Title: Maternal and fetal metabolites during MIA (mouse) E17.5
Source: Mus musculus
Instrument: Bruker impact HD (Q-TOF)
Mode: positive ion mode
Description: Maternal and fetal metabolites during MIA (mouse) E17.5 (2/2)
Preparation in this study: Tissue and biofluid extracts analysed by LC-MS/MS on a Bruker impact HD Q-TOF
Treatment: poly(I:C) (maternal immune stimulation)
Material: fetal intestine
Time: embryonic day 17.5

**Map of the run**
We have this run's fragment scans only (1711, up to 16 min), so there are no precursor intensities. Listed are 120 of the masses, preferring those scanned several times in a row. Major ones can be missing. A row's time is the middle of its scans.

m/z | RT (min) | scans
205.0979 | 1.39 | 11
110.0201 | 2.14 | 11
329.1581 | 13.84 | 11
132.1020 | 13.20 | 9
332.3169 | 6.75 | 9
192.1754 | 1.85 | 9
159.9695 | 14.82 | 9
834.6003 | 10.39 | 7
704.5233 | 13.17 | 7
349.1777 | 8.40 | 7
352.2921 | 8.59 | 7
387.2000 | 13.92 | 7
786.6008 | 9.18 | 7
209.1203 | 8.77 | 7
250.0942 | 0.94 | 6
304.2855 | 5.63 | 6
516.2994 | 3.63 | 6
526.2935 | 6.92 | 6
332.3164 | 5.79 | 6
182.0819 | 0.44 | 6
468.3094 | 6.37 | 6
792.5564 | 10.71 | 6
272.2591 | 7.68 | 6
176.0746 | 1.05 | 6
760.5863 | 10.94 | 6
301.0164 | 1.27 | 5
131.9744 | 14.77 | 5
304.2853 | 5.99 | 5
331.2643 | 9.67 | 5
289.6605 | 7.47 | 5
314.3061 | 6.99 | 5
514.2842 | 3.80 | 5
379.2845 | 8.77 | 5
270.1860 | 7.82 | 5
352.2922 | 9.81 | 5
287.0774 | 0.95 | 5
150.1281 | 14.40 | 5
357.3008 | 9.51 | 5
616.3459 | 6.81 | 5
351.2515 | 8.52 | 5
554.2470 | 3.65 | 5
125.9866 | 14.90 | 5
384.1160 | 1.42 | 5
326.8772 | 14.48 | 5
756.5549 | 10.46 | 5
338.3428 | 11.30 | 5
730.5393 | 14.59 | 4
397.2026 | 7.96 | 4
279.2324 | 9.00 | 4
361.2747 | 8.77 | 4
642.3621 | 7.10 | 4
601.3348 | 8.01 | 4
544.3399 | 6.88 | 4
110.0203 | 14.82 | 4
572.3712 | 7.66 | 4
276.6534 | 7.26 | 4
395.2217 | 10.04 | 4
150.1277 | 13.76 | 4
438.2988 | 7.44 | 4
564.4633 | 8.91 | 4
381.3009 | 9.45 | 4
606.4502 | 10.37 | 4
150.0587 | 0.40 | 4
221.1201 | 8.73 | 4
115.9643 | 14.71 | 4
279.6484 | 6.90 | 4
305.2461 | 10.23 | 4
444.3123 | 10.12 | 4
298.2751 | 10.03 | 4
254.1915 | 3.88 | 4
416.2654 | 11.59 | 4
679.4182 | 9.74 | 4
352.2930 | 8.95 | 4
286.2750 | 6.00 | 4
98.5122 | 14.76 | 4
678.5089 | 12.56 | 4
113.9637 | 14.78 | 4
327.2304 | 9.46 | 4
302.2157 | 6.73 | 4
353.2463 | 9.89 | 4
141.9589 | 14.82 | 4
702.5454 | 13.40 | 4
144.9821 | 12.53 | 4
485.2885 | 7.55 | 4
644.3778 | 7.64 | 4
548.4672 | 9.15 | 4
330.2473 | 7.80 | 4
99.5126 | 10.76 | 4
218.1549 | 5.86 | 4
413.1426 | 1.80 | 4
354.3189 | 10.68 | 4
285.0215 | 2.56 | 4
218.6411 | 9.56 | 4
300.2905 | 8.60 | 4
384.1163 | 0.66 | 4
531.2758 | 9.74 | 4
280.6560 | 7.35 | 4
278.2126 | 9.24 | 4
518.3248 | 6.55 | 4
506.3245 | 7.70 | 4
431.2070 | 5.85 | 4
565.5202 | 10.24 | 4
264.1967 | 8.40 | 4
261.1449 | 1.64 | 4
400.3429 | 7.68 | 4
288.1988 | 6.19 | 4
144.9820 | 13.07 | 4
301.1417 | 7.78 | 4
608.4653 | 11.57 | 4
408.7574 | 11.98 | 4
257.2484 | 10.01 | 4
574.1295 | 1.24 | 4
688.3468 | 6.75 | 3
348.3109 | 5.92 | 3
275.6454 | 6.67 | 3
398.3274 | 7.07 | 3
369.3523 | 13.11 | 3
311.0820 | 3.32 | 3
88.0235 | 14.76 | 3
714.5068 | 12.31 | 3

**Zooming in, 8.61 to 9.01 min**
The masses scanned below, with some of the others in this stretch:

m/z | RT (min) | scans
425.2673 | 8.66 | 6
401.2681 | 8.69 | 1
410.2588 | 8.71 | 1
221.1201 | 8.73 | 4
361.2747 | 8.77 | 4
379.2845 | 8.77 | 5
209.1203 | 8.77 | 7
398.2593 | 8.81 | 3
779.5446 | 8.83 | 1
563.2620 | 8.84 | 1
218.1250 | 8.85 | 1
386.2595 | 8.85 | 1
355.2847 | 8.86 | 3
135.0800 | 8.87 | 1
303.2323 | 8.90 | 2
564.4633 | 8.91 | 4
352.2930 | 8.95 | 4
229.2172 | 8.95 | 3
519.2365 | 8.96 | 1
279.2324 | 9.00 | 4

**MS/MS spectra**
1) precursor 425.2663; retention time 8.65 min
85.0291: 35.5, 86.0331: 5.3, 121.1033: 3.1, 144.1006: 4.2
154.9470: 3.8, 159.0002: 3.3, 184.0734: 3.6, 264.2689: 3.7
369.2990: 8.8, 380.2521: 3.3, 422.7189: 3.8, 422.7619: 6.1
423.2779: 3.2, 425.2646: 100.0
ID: Best ion formula, uncertain: C25H38NaO4+. Another ion of the same compound would help confirm this. Estimated probability 0.81.
Peak assignments:
- 425.2646 C25H38NaO4+ precursor
- 85.0291 C4H5O2+

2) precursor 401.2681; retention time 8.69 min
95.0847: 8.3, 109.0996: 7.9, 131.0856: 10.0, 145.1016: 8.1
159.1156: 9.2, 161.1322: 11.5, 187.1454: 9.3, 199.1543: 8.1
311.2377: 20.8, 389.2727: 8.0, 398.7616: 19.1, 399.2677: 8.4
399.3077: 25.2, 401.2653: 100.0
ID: Best ion formula, uncertain: C23H38NaO4+. Another ion of the same compound would help confirm this.

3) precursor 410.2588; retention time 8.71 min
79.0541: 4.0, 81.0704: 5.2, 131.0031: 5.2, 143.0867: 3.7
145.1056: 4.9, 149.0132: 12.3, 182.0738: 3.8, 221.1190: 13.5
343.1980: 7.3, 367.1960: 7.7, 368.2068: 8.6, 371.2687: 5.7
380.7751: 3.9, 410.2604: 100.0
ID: Low-mass fragments fit 143.0867 C11H11+, 81.0704 C6H9+, 79.0541 C6H7+.

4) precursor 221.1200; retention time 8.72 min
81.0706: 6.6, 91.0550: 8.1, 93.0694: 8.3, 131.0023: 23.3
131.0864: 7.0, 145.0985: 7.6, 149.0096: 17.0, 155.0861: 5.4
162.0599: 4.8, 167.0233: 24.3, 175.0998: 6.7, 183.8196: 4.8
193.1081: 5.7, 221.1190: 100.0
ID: Low-mass fragments fit 155.0861 C12H11+, 131.0864 C10H11+, 91.0550 C7H7+. Possible markers: 91.0550 (benzyl or tropylium).

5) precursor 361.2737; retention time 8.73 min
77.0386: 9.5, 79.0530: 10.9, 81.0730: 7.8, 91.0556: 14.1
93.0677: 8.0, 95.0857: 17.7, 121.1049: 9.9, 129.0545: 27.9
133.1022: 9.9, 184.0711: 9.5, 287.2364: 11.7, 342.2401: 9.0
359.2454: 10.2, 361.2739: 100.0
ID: Low-mass fragments fit 133.1022 C10H13+, 95.0857 C7H11+, 77.0386 C6H5+.

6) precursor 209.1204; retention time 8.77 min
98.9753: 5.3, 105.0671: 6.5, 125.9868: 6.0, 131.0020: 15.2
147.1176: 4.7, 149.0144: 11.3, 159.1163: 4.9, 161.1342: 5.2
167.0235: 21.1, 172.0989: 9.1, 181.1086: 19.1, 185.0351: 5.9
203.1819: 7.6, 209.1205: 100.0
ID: Not annotated.

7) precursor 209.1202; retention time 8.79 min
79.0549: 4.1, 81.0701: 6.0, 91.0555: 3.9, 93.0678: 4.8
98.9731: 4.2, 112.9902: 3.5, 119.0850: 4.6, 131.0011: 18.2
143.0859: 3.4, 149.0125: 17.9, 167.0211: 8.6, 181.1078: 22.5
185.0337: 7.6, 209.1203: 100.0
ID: Low-mass fragments fit 143.0859 C11H11+, 91.0555 C7H7+. Possible markers: 91.0555 (benzyl or tropylium).

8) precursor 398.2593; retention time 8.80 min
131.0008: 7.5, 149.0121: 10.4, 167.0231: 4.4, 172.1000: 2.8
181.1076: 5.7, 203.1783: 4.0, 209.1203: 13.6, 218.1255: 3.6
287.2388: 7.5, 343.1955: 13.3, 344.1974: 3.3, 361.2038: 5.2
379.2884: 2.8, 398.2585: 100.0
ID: No confident match or formula.

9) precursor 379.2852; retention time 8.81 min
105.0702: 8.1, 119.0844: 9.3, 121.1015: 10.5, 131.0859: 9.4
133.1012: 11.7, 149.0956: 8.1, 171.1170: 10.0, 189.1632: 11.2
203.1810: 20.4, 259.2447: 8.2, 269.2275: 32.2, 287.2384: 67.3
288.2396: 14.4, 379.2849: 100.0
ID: The ion is C23H39O4+. Estimated probability 1.00. Likely class: Glycerolipids.
Peak assignments:
- 379.2849 C23H39O4+ precursor
- 287.2384 C20H31O+ loss of C3H8O3
- 269.2275 C20H29+
- 203.1810 C15H23+
- 189.1632 C14H21+
- 171.1170 C13H15+
- 149.0956 C10H13O+
- 133.1012 C10H13+
- 131.0859 C10H11+
- 121.1015 C9H13+
- 105.0702 C8H9+

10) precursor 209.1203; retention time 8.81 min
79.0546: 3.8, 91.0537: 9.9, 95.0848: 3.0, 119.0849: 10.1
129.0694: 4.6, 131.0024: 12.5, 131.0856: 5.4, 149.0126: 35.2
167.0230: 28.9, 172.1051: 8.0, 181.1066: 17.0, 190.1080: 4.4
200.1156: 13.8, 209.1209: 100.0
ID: Not annotated.

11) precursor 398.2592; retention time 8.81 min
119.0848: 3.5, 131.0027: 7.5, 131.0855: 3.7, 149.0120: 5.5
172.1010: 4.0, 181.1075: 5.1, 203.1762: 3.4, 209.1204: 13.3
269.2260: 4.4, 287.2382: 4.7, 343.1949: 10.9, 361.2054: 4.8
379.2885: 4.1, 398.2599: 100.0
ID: Low-mass fragments fit 131.0855 C10H11+.

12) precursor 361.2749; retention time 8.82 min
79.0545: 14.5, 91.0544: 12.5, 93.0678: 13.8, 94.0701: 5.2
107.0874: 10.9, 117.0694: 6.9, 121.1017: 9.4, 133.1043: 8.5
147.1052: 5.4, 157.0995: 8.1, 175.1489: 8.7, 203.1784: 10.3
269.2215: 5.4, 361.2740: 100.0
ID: The ion is C23H37O3+.

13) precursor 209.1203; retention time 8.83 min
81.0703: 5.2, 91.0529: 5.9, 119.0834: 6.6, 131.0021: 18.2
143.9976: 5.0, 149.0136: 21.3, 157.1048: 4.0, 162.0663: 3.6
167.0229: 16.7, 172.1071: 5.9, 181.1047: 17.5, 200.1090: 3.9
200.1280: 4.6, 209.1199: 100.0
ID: No confident match or formula.

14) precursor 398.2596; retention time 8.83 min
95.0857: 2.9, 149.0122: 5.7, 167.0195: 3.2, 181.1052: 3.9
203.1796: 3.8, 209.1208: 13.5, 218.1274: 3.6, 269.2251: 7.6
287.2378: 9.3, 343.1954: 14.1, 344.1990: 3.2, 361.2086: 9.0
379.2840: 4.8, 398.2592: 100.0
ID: Low-mass fragments fit 95.0857 C7H11+.

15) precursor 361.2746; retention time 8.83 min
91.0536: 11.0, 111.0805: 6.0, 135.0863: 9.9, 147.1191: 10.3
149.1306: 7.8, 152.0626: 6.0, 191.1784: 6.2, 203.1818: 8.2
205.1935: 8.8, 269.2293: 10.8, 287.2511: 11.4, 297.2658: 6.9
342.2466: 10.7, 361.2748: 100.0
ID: Best ion formula, uncertain: C23H37O3+. A better scan would help confirm this.

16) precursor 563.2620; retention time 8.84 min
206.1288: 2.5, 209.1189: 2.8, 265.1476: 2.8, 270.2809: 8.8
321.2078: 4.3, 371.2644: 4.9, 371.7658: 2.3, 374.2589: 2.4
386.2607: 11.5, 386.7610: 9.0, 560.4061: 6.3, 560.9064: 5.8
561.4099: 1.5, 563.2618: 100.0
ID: No confident match or formula.

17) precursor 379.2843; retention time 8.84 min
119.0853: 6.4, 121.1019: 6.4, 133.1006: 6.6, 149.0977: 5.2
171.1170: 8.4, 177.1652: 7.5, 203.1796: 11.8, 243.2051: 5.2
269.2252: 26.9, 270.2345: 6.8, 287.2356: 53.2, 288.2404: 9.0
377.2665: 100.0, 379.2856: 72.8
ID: The ion is C23H39O4+.

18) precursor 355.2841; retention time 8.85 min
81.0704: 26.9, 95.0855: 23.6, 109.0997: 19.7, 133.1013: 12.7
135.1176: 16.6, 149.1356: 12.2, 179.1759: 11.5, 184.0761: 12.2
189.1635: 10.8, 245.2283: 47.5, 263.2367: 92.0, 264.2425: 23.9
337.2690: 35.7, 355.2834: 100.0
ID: C21H39O4+; most likely C21H38O4 as [M+H]+. No structure assigned. Estimated probability 0.94.
Peak assignments:
- 263.2367 C18H31O+ loss of C3H8O3
- 245.2283 C18H29+
- 189.1635 C14H21+
- 135.1176 C10H15+
- 133.1013 C10H13+
- 95.0855 C7H11+
- 81.0704 C6H9+

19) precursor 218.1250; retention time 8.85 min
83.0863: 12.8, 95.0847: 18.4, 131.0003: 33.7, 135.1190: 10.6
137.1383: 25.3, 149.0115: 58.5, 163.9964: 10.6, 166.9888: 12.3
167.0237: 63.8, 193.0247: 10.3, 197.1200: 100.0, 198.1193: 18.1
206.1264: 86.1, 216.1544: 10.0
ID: Losses from the precursor: HF to 198.1193.

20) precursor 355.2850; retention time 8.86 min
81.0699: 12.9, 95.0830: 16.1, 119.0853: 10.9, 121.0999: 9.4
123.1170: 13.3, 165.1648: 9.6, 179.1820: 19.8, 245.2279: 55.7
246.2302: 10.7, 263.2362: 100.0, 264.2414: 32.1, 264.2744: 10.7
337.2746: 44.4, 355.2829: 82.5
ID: Tentative: MG 18:2 (C21H38O4, [M+H]+). (monoacylglycerol).
Peak assignments:
- 355.2829 C21H39O4+ precursor
- 337.2746 C21H37O3+ loss of H2O
- 263.2362 C18H31O+ loss of C3H8O3
- 245.2279 C18H29+
- 165.1648 C12H21+
- 123.1170 C9H15+
- 119.0853 C9H11+
- 81.0699 C6H9+

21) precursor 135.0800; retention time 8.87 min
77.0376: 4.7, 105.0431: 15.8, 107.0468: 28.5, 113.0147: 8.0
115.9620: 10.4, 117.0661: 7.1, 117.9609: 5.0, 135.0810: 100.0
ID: Best ion formula, uncertain: C9H11O+. A better scan would help confirm this.

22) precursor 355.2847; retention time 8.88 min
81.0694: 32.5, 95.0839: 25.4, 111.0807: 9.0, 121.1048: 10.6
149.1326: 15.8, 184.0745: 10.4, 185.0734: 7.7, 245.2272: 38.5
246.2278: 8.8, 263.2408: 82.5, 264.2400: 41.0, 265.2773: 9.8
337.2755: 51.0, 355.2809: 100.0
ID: Losses from the precursor: H2O to 337.2755. Low-mass fragments fit 149.1326 C11H17+, 81.0694 C6H9+.

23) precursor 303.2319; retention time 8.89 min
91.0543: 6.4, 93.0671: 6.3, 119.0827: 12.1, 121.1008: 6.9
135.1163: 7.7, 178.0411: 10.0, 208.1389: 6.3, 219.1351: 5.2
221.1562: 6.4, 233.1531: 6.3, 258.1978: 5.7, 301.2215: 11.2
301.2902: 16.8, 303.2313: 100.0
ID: Best ion formula, uncertain: C20H31O2+.

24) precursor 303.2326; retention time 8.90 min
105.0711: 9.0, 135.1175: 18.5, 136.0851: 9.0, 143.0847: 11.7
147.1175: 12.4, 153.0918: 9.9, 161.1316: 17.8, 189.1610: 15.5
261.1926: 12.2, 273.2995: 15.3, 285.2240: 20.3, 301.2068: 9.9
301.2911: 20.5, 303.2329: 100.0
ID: The ion is C20H31O2+.

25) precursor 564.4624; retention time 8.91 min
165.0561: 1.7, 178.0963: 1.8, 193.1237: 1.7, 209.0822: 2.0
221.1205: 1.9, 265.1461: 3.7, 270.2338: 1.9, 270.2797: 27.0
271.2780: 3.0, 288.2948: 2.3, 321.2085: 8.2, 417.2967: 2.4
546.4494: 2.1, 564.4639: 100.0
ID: Tentative formulas, best first: C34H62NO5+, score 0.89. The first would be C34H61NO5 as [M+H]+. If C34H62NO5+: peaks explained: 546.4494 C34H60NO4+, 321.2085 C19H29O4+, 270.2797 C17H36NO+, 209.0822 C11H13O4+, 193.1237 C12H17O2+.

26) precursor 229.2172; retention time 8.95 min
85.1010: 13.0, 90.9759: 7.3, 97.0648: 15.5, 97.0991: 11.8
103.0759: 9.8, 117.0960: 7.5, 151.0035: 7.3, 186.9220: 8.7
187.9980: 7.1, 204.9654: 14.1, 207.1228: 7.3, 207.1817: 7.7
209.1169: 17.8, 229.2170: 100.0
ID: Best ion formula, uncertain: C14H29O2+.

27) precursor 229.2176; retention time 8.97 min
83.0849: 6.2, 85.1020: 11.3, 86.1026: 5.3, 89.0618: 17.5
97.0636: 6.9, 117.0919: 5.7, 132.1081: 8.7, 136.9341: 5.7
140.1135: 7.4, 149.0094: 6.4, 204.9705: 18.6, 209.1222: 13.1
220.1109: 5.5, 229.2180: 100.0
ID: Best ion formula, uncertain: C14H29O2+. A better scan would help confirm this.

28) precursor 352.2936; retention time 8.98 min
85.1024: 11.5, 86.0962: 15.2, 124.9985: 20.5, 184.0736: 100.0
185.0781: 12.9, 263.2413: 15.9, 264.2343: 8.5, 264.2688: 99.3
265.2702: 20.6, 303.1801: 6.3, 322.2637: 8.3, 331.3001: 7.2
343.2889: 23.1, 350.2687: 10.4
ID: Low-mass fragments fit 86.0962 C5H12N+, 85.1024 C6H13+.

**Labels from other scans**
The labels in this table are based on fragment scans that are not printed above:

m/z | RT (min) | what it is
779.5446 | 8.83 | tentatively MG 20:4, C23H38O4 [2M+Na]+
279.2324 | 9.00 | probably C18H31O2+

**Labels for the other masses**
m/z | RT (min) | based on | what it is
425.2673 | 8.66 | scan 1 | tentatively C25H38NaO4+
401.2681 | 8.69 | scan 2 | tentatively C23H38NaO4+
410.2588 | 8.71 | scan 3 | unlabelled
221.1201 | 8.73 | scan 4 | unlabelled
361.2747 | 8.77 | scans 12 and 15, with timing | probably [M+H-H2O]+ of the molecule that gives 779.5446 (tentatively MG 20:4)
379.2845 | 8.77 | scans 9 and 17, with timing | probably [M+H]+ of the molecule that gives 779.5446 (tentatively MG 20:4)
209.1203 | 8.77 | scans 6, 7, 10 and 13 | unlabelled
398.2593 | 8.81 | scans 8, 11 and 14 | unlabelled
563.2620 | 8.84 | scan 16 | unlabelled
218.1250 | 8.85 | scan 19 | unlabelled
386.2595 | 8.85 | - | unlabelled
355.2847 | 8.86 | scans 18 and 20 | tentatively MG 18:2 or an isomer, C21H38O4 [M+H]+
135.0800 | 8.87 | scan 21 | tentatively C9H11O+
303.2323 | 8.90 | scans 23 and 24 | tentatively C20H31O2+
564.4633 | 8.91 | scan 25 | unlabelled
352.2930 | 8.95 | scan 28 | unlabelled
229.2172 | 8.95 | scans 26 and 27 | tentatively C14H29O2+
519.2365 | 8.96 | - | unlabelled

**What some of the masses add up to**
- At 8.83 min, 3 masses probably come from one molecule, tentatively MG 20:4 (C23H38O4): 779.5446 [2M+Na]+, 379.2845 [M+H]+ and 361.2747 [M+H-H2O]+.